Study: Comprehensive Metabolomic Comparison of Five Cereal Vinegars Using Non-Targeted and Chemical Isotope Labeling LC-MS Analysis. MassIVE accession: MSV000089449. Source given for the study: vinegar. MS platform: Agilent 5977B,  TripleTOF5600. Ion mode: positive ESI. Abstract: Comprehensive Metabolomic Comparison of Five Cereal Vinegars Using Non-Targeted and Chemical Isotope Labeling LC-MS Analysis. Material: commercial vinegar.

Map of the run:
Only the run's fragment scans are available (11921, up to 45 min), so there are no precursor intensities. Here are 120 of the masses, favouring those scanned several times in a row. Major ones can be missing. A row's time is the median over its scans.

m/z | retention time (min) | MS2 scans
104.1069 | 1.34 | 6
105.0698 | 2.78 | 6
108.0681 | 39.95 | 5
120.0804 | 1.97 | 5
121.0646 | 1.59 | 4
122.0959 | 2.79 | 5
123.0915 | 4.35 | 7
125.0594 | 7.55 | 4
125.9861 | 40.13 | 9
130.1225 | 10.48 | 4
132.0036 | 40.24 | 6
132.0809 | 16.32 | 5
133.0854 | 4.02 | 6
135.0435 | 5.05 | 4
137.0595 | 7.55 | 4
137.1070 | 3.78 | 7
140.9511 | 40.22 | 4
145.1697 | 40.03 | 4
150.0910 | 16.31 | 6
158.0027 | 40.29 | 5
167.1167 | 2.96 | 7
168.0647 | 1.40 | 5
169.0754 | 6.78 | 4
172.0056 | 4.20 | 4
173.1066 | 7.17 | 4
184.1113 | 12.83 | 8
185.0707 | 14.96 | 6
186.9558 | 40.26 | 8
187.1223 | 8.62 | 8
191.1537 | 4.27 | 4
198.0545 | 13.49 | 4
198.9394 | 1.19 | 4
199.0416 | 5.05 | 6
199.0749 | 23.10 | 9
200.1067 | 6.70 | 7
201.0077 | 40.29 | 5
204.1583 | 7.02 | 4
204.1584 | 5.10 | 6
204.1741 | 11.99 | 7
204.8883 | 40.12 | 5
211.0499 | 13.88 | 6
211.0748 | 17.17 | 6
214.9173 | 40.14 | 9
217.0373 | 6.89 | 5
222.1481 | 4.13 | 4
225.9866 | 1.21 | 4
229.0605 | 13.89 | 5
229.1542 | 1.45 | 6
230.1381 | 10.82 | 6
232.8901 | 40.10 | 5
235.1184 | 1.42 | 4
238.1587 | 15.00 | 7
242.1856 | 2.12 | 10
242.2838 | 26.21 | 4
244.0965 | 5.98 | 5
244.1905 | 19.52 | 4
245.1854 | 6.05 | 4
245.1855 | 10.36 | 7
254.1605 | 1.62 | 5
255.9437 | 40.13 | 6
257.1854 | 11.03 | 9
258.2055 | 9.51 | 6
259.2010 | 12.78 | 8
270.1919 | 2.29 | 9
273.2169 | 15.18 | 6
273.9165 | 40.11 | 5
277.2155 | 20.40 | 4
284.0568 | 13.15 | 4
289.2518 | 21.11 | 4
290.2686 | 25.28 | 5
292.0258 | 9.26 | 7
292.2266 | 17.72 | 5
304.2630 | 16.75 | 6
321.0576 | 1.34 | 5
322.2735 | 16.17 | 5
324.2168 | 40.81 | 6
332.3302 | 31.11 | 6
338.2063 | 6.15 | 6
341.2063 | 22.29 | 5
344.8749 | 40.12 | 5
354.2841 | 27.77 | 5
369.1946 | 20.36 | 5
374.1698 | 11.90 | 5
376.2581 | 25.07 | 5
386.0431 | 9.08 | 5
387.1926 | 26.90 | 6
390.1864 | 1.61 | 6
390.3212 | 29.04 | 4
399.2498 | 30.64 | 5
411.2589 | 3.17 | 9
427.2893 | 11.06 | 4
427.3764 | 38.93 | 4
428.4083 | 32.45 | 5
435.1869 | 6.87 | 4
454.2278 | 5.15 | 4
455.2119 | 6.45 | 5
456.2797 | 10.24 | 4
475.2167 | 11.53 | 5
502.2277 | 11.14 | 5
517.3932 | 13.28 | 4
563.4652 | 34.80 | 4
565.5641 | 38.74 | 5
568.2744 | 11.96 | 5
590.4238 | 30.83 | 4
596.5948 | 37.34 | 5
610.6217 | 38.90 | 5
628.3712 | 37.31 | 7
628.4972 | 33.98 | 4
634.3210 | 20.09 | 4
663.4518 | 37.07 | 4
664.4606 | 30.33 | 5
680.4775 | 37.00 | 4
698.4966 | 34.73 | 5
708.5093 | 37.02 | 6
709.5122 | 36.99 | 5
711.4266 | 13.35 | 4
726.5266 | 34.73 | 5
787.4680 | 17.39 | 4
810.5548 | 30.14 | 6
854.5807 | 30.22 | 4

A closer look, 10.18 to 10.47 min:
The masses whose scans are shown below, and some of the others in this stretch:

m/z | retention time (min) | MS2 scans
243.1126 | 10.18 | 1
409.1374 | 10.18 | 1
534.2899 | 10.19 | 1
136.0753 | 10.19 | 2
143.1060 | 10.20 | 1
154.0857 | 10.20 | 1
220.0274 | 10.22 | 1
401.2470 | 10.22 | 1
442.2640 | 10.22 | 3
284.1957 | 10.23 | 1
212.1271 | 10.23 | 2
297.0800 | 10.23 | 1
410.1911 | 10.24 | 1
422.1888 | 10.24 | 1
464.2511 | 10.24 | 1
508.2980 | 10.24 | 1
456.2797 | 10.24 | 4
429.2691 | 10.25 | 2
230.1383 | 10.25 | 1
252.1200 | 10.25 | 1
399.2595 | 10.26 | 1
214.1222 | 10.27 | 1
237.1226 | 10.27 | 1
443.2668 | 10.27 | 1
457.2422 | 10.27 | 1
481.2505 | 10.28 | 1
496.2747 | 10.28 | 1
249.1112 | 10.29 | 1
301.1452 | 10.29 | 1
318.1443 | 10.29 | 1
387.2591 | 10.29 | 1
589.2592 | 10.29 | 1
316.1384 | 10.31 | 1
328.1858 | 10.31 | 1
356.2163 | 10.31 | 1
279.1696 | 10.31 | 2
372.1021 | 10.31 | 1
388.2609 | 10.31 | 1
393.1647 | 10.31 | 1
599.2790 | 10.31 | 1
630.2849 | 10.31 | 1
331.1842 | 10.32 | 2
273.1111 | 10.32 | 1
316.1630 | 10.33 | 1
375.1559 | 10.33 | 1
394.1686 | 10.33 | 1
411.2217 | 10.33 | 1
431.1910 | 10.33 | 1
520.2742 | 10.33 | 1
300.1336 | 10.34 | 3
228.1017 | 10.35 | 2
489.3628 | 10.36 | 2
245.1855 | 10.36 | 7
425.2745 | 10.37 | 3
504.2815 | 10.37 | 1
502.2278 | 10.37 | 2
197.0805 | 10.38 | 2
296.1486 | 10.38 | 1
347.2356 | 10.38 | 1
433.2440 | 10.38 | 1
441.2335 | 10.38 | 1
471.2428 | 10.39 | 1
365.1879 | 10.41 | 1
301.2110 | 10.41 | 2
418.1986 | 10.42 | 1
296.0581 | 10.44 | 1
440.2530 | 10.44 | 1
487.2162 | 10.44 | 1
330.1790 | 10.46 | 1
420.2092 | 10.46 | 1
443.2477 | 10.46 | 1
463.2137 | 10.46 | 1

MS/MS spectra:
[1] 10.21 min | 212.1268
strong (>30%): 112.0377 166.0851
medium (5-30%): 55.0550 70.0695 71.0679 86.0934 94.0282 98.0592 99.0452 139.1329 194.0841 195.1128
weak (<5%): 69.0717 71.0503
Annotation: Best ion formula, uncertain: C11H18NO3+.

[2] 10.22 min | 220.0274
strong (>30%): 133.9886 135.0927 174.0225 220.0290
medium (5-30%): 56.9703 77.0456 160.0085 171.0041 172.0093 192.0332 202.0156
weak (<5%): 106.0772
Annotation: Precursor loses CO to 192.0332, CH2O2 to 174.0225. No confident formula. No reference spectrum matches.

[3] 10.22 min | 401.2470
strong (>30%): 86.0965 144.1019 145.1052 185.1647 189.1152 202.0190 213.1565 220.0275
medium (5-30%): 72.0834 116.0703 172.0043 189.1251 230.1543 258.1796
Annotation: Ion C19H34N3O6+, likely [M+H]+ of C19H33N3O6; structure open. Likely class: Carboxylic acids and derivatives. What was isolated is the M+1 isotope of that ion.

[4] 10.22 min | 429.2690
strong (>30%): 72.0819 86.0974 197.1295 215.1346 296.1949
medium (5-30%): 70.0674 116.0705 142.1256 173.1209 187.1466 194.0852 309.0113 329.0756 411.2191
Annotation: Ion formula C20H37N4O6+; adduct and structure open.
Assigned peaks:
197.1295 C10H17N2O2+
173.1209 C12H15N+•
116.0705 C5H10NO2+
86.0974 C5H12N+
72.0819 C4H10N+

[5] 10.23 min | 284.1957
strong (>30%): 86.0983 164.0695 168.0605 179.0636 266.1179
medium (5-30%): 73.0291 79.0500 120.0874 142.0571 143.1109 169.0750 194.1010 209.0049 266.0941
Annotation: Best ion formula, uncertain: C14H26N3O3+. Another ion of the same compound would help confirm this. Some main peaks are unassigned, so the spectrum may be mixed.

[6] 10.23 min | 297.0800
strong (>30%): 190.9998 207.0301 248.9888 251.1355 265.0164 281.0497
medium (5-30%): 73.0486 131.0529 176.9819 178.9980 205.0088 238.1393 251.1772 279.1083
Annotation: Likely siloxane background ion.

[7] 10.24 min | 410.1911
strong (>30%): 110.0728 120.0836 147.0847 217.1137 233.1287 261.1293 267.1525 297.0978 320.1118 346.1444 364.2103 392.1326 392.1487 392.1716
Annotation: No confident formula. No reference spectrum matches.

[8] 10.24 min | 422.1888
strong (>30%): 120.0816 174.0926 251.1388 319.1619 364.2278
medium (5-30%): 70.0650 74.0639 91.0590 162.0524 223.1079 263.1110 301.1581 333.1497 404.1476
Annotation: Fragments with one fitting formula: 120.0816 C8H10N+, 70.0650 C4H8N+. No confident formula. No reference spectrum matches.

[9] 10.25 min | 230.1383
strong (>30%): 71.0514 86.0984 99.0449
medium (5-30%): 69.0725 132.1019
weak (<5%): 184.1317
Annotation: Ion formula C11H20NO4+; adduct and structure open. Another ion of the same compound would help confirm this.
Assigned peaks:
132.1019 C6H14NO2+ loss of C5H6O2
99.0449 C5H7O2+

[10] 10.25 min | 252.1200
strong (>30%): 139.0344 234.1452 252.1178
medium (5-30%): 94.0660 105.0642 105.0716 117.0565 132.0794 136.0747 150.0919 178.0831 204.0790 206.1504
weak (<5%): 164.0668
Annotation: Fragments with one fitting formula: 94.0660 C6H8N+. No confident formula. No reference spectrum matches.

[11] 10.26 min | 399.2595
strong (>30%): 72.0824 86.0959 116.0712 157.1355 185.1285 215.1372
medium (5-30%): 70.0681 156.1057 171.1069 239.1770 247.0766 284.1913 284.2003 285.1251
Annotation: Fragments with one fitting formula: 116.0712 C5H10NO2+, 86.0959 C5H12N+. No confident formula. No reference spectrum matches.

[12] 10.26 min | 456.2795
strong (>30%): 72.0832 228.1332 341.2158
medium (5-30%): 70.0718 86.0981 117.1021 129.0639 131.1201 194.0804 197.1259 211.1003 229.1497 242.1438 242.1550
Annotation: Best ion formula, uncertain: C21H38N5O6+. A better scan would help confirm this.
Assigned peaks:
242.1550 C16H20NO+
228.1332 C10H18N3O3+
211.1003 C14H13NO+•
197.1259 C5H17N4O4+
194.0804 C10H12NO3+
117.1021 C5H13N2O+

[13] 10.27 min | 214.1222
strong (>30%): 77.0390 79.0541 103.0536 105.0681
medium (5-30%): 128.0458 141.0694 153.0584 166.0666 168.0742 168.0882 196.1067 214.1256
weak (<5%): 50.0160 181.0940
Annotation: Fragments with one fitting formula: 141.0694 C11H9+, 79.0541 C6H7+, 77.0390 C6H5+. No confident formula. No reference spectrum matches.

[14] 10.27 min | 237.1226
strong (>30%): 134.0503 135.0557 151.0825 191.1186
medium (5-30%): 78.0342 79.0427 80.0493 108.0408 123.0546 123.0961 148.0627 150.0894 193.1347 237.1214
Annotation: Ion C12H17N2O3+, likely [M+H]+ of C12H16N2O3; structure open. Likely class: Carboxylic acids and derivatives.
Candidates for C12H16N2O3 [M+H]+, with the chance of each:
0.38 4-methyl-2-(pyridine-3-carbonylamino)pentanoic acid, CC(C)CC(NC(=O)c1cccnc1)C(=O)O
0.04 4-methyl-2-(pyridine-4-carbonylamino)pentanoic acid, CC(C)CC(NC(=O)c1ccncc1)C(=O)O
0.04 2-(pyridine-3-carbonylamino)hexanoic acid, CCCCC(NC(=O)c1cccnc1)C(=O)O
0.03 3-methyl-2-(pyridine-3-carbonylamino)pentanoic acid, CCC(C)C(NC(=O)c1cccnc1)C(=O)O (in silico)
0.51 other
Assigned peaks:
237.1214 C12H17N2O3+ (precursor)
193.1347 C11H17N2O+ loss of CO2
191.1186 C11H15N2O+ loss of CH2O2
148.0627 C8H8N2O+•
135.0557 C7H7N2O+
123.0546 C6H7N2O+
80.0493 C5H6N+
79.0427 C5H5N+•
78.0342 C5H4N+

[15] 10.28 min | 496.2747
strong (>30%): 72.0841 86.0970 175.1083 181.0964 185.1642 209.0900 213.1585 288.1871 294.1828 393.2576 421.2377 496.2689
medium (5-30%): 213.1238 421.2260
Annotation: Fragments with one fitting formula: 86.0970 C5H12N+. No confident formula. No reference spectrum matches.

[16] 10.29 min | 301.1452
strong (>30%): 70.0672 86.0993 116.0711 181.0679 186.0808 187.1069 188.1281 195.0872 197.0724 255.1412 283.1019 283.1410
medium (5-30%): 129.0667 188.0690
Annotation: Precursor loses CH2O2 to 255.1412. Fragments with one fitting formula: 116.0711 C5H10NO2+. No confident formula. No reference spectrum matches.

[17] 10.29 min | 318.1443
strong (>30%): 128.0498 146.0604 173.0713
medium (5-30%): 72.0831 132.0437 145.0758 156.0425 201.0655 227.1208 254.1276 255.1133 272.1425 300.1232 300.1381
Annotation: Ion C16H20N3O4+, likely [M+H]+ of C16H19N3O4; structure open.
Assigned peaks:
255.1133 C15H15N2O2+ loss of CH5NO2
254.1276 C15H16N3O+ loss of CH2O2 + H2O
201.0655 C11H9N2O2+
173.0713 C10H9N2O+
156.0425 C7H8O4+•
146.0604 C9H8NO+
145.0758 C9H9N2+
132.0437 C8H6NO+
128.0498 C9H6N+

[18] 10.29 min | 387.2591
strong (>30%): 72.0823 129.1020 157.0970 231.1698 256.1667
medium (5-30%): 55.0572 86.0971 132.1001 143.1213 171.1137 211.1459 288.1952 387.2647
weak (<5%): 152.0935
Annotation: Ion C18H35N4O5+, likely [M+H]+ of C18H34N4O5; structure open.
Candidates for C18H34N4O5 [M+H]+, with the chance of each:
0.08 CCC(C)C(NC(=O)C(NC(=O)C(NC(=O)CN)C(C)C)C(C)C)C(=O)O (in silico)
0.03 CC(C)CC(NC(=O)C(NC(=O)C(NC(=O)CN)C(C)C)C(C)C)C(=O)O (in silico)
0.89 other
Assigned peaks:
387.2647 C18H35N4O5+ (precursor)
256.1667 C12H22N3O3+
231.1698 C11H23N2O3+
171.1137 C8H15N2O2+
157.0970 C7H13N2O2+
129.1020 C6H13N2O+
86.0971 C5H12N+

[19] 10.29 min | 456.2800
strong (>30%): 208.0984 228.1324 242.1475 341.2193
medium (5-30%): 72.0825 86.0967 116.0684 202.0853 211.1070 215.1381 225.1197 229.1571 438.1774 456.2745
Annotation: Best ion formula, uncertain: C21H38N5O6+.
Assigned peaks:
341.2193 C16H29N4O4+
242.1475 C6H20N5O5+
229.1571 C14H19N3+•
225.1197 C6H17N4O5+
211.1070 C10H15N2O3+
208.0984 C11H14NO3+
86.0967 C5H12N+

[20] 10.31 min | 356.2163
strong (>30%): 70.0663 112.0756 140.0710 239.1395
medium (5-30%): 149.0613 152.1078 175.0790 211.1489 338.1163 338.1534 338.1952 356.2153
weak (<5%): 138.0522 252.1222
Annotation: Ion C17H30N3O5+, likely [M+H]+ of C17H29N3O5; structure open.
Candidates for C17H29N3O5 [M+H]+, with the chance of each:
0.15 CC(=O)N1CCCC1C(=O)NC(C(=O)NC(C(=O)O)C(C)C)C(C)C (in silico)
0.85 other
Assigned peaks:
356.2153 C17H30N3O5+ (precursor)
252.1222 C13H18NO4+
239.1395 C12H19N2O3+
211.1489 C16H19+
152.1078 C9H14NO+
140.0710 C7H10NO2+
112.0756 C6H10NO+
70.0663 C4H8N+

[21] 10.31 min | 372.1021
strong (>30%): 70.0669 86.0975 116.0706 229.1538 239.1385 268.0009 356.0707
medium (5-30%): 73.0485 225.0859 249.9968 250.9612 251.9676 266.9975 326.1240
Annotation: Fragments with one fitting formula: 116.0706 C5H10NO2+, 86.0975 C5H12N+. No confident formula. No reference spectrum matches.

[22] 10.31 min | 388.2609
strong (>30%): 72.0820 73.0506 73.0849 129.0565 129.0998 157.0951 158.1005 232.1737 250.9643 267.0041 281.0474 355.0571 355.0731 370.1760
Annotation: No confident formula. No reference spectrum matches.

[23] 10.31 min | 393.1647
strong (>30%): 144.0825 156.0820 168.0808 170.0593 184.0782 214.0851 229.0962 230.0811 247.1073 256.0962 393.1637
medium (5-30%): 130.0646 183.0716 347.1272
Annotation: Best ion formula, uncertain: C19H25N2O7+.
Assigned peaks:
393.1637 C19H25N2O7+ (precursor)
256.0962 C15H14NO3+
247.1073 C13H15N2O3+
230.0811 C13H12NO3+
229.0962 C13H13N2O2+
214.0851 C13H12NO2+
170.0593 C11H8NO+
168.0808 C12H10N+
156.0820 C11H10N+
130.0646 C9H8N+

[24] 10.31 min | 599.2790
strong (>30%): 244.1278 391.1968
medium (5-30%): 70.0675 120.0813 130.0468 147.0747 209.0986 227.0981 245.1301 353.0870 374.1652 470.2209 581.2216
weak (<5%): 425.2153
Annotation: Ion C29H39N6O8+, likely [M+H]+ of C29H38N6O8; structure open.
Candidates for C29H38N6O8 [M+H]+, with the chance of each:
0.11 NC(=O)CCC(NC(=O)C1CCCN1C(=O)C(Cc1ccccc1)NC(=O)C1CCCN1C(=O)C1CCC(=O)N1)C(=O)O (in silico)
0.89 other
Assigned peaks:
391.1968 C19H27N4O5+
353.0870 C17H13N4O5+
227.0981 C5H15N4O6+
120.0813 C8H10N+

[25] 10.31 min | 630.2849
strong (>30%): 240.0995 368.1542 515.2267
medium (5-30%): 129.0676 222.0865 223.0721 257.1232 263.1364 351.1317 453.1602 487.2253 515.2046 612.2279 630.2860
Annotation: Ion C29H40N7O9+, likely [M+H]+ of C29H39N7O9; structure open.
Candidates for C29H39N7O9 [M+H]+, with the chance of each:
0.21 NC(=O)CCC(NC(=O)C1CCC(=O)N1)C(=O)NC(CCC(N)=O)C(=O)NC(Cc1ccccc1)C(=O)N1CCCC1C(=O)O (in silico)
0.79 other
Assigned peaks:
630.2860 C29H40N7O9+ (precursor)
453.1602 C19H25N4O9+
222.0865 C10H12N3O3+

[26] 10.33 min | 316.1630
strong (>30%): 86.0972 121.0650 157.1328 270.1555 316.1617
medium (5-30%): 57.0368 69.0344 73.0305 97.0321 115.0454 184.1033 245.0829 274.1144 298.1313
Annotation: Fragments with one fitting formula: 86.0972 C5H12N+, 69.0344 C4H5O+. No confident formula. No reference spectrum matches.

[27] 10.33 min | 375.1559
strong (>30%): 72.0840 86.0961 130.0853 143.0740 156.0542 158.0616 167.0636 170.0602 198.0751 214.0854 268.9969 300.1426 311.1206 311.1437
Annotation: Best ion formula, uncertain: C19H23N2O6+. Another ion of the same compound would help confirm this.

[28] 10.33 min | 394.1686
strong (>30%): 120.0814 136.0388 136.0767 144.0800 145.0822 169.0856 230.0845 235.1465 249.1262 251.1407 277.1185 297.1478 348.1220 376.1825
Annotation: Best ion formula, uncertain: C19H25N2O7+. What was isolated is the M+1 isotope of that ion.

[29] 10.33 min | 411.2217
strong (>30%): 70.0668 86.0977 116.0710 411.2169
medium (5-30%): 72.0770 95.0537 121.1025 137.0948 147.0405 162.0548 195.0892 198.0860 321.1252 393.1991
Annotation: Fragments with one fitting formula: 116.0710 C5H10NO2+. No confident formula. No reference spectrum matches.

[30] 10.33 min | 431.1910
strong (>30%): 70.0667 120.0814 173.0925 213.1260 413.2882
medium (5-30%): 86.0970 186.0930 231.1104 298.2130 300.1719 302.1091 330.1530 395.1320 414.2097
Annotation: Fragments with one fitting formula: 120.0814 C8H10N+, 86.0970 C5H12N+. No confident formula. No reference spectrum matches.

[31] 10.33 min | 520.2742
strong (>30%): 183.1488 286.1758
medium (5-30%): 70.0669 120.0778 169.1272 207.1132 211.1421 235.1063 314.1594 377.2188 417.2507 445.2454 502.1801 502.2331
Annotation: Best ion formula, uncertain: C25H38N5O7+.
Candidates for C25H37N5O7 [M+H]+, with the chance of each:
0.08 CCC(C)C(NC(=O)C1CCCN1C(=O)C(C)NC(=O)C(N)Cc1ccc(O)cc1)C(=O)NCC(=O)O (in silico)
0.04 CC(=O)NCCCCC(NC(=O)C1CCCN1C(=O)C(Cc1ccccc1)NC(=O)C(N)CO)C(=O)O (in silico)
0.88 other
Assigned peaks:
445.2454 C23H33N4O5+ loss of C2H5NO2
417.2507 C22H33N4O4+
377.2188 C19H29N4O4+
286.1758 C13H24N3O4+
211.1421 C9H17N5O+•
207.1132 C11H15N2O2+
183.1488 C10H19N2O+

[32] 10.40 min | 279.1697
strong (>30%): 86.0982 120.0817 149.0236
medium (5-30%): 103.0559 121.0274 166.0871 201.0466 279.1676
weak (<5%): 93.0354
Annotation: Ion C15H23N2O3+, likely [M+H]+ of C15H22N2O3; structure open. Likely class: Carboxylic acids and derivatives. A better scan would help confirm this.
Assigned peaks:
279.1676 C15H23N2O3+ (precursor)
166.0871 C9H12NO2+
149.0236 C8H5O3+
121.0274 C7H5O2+
120.0817 C8H10N+

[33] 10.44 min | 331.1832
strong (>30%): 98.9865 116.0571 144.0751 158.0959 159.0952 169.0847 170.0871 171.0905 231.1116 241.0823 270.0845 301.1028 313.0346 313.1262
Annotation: Ion formula C18H24N3O3+; adduct and structure open. What was isolated is the M+1 isotope of that ion.

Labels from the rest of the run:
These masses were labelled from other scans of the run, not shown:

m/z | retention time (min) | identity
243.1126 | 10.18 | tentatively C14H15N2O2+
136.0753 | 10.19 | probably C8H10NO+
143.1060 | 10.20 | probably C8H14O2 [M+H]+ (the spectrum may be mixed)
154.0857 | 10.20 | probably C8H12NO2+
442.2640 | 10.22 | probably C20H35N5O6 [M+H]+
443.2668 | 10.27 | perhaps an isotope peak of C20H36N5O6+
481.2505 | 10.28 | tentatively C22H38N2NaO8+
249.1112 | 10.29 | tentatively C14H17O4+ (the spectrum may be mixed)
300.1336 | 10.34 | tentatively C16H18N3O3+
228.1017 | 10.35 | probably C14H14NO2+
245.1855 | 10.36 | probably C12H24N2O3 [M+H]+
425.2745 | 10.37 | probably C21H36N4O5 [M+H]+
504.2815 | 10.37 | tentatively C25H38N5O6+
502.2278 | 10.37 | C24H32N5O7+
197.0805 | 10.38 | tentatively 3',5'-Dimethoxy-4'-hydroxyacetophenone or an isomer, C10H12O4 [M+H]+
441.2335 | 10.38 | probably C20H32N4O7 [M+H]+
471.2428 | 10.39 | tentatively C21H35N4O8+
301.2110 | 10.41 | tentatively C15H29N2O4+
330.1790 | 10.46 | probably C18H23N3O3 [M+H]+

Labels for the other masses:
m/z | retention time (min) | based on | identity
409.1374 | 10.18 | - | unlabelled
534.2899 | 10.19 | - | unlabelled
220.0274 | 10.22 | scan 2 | unlabelled
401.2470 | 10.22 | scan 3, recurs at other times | perhaps an isotope peak of C19H34N3O6+ (perhaps background, or a peak's tail)
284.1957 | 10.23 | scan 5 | tentatively C14H26N3O3+ (the spectrum may be mixed)
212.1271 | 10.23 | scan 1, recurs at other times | tentatively C11H18NO3+ (perhaps background, or a peak's tail)
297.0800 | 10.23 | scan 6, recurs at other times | probably a siloxane background ion (perhaps background, or a peak's tail)
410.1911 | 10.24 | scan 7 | unlabelled
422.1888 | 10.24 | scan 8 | unlabelled
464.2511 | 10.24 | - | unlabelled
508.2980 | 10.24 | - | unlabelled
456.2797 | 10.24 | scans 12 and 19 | tentatively C21H38N5O6+
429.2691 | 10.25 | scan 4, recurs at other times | C20H37N4O6+ (perhaps background, or a peak's tail)
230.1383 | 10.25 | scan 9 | probably C11H20NO4+
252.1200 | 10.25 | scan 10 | unlabelled
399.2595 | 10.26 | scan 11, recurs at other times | unlabelled (perhaps background, or a peak's tail)
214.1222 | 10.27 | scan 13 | unlabelled
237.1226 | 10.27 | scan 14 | probably C12H16N2O3 [M+H]+
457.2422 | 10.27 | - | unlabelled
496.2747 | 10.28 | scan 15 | unlabelled
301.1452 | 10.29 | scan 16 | unlabelled
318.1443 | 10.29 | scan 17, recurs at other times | probably C16H19N3O4 [M+H]+ (perhaps background, or a peak's tail)
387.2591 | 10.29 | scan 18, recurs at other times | probably C18H34N4O5 [M+H]+ (perhaps background, or a peak's tail)
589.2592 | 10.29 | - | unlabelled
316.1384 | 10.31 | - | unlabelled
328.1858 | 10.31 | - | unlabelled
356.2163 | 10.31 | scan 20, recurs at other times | probably C17H29N3O5 [M+H]+ (perhaps background, or a peak's tail)
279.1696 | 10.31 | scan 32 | probably C15H22N2O3 [M+H]+
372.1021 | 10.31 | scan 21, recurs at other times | unlabelled (perhaps background, or a peak's tail)
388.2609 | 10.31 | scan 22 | unlabelled
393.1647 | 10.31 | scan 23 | tentatively C19H25N2O7+
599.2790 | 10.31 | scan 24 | probably C29H38N6O8 [M+H]+
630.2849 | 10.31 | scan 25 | probably C29H39N7O9 [M+H]+
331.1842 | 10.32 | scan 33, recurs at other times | perhaps an isotope peak of C18H24N3O3+ (perhaps background, or a peak's tail)
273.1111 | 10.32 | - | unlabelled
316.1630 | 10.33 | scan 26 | unlabelled
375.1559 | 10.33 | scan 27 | tentatively C19H23N2O6+
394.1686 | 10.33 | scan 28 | perhaps an isotope peak of C19H25N2O7+
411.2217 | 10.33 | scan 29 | unlabelled
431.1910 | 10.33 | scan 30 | unlabelled
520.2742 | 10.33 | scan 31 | tentatively C25H38N5O7+
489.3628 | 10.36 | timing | probably [2M+H]+ of the molecule that gives 245.1855 (C12H24N2O3)
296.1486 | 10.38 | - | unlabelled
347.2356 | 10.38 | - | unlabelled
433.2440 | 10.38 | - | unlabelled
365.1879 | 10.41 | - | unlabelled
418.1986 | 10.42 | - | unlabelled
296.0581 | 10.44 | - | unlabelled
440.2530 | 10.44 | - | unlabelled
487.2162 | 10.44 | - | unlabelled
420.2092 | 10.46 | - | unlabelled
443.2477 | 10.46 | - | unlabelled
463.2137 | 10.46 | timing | probably [M+Na]+ of the molecule that gives 441.2335 (C20H32N4O7)

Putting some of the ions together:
- At 10.36 min, 2 masses probably come from one molecule, C12H24N2O3: 245.1855 [M+H]+ and 489.3628 [2M+H]+.
- At 10.38 min, 2 masses probably come from one molecule, C20H32N4O7: 441.2335 [M+H]+ and 463.2137 [M+Na]+.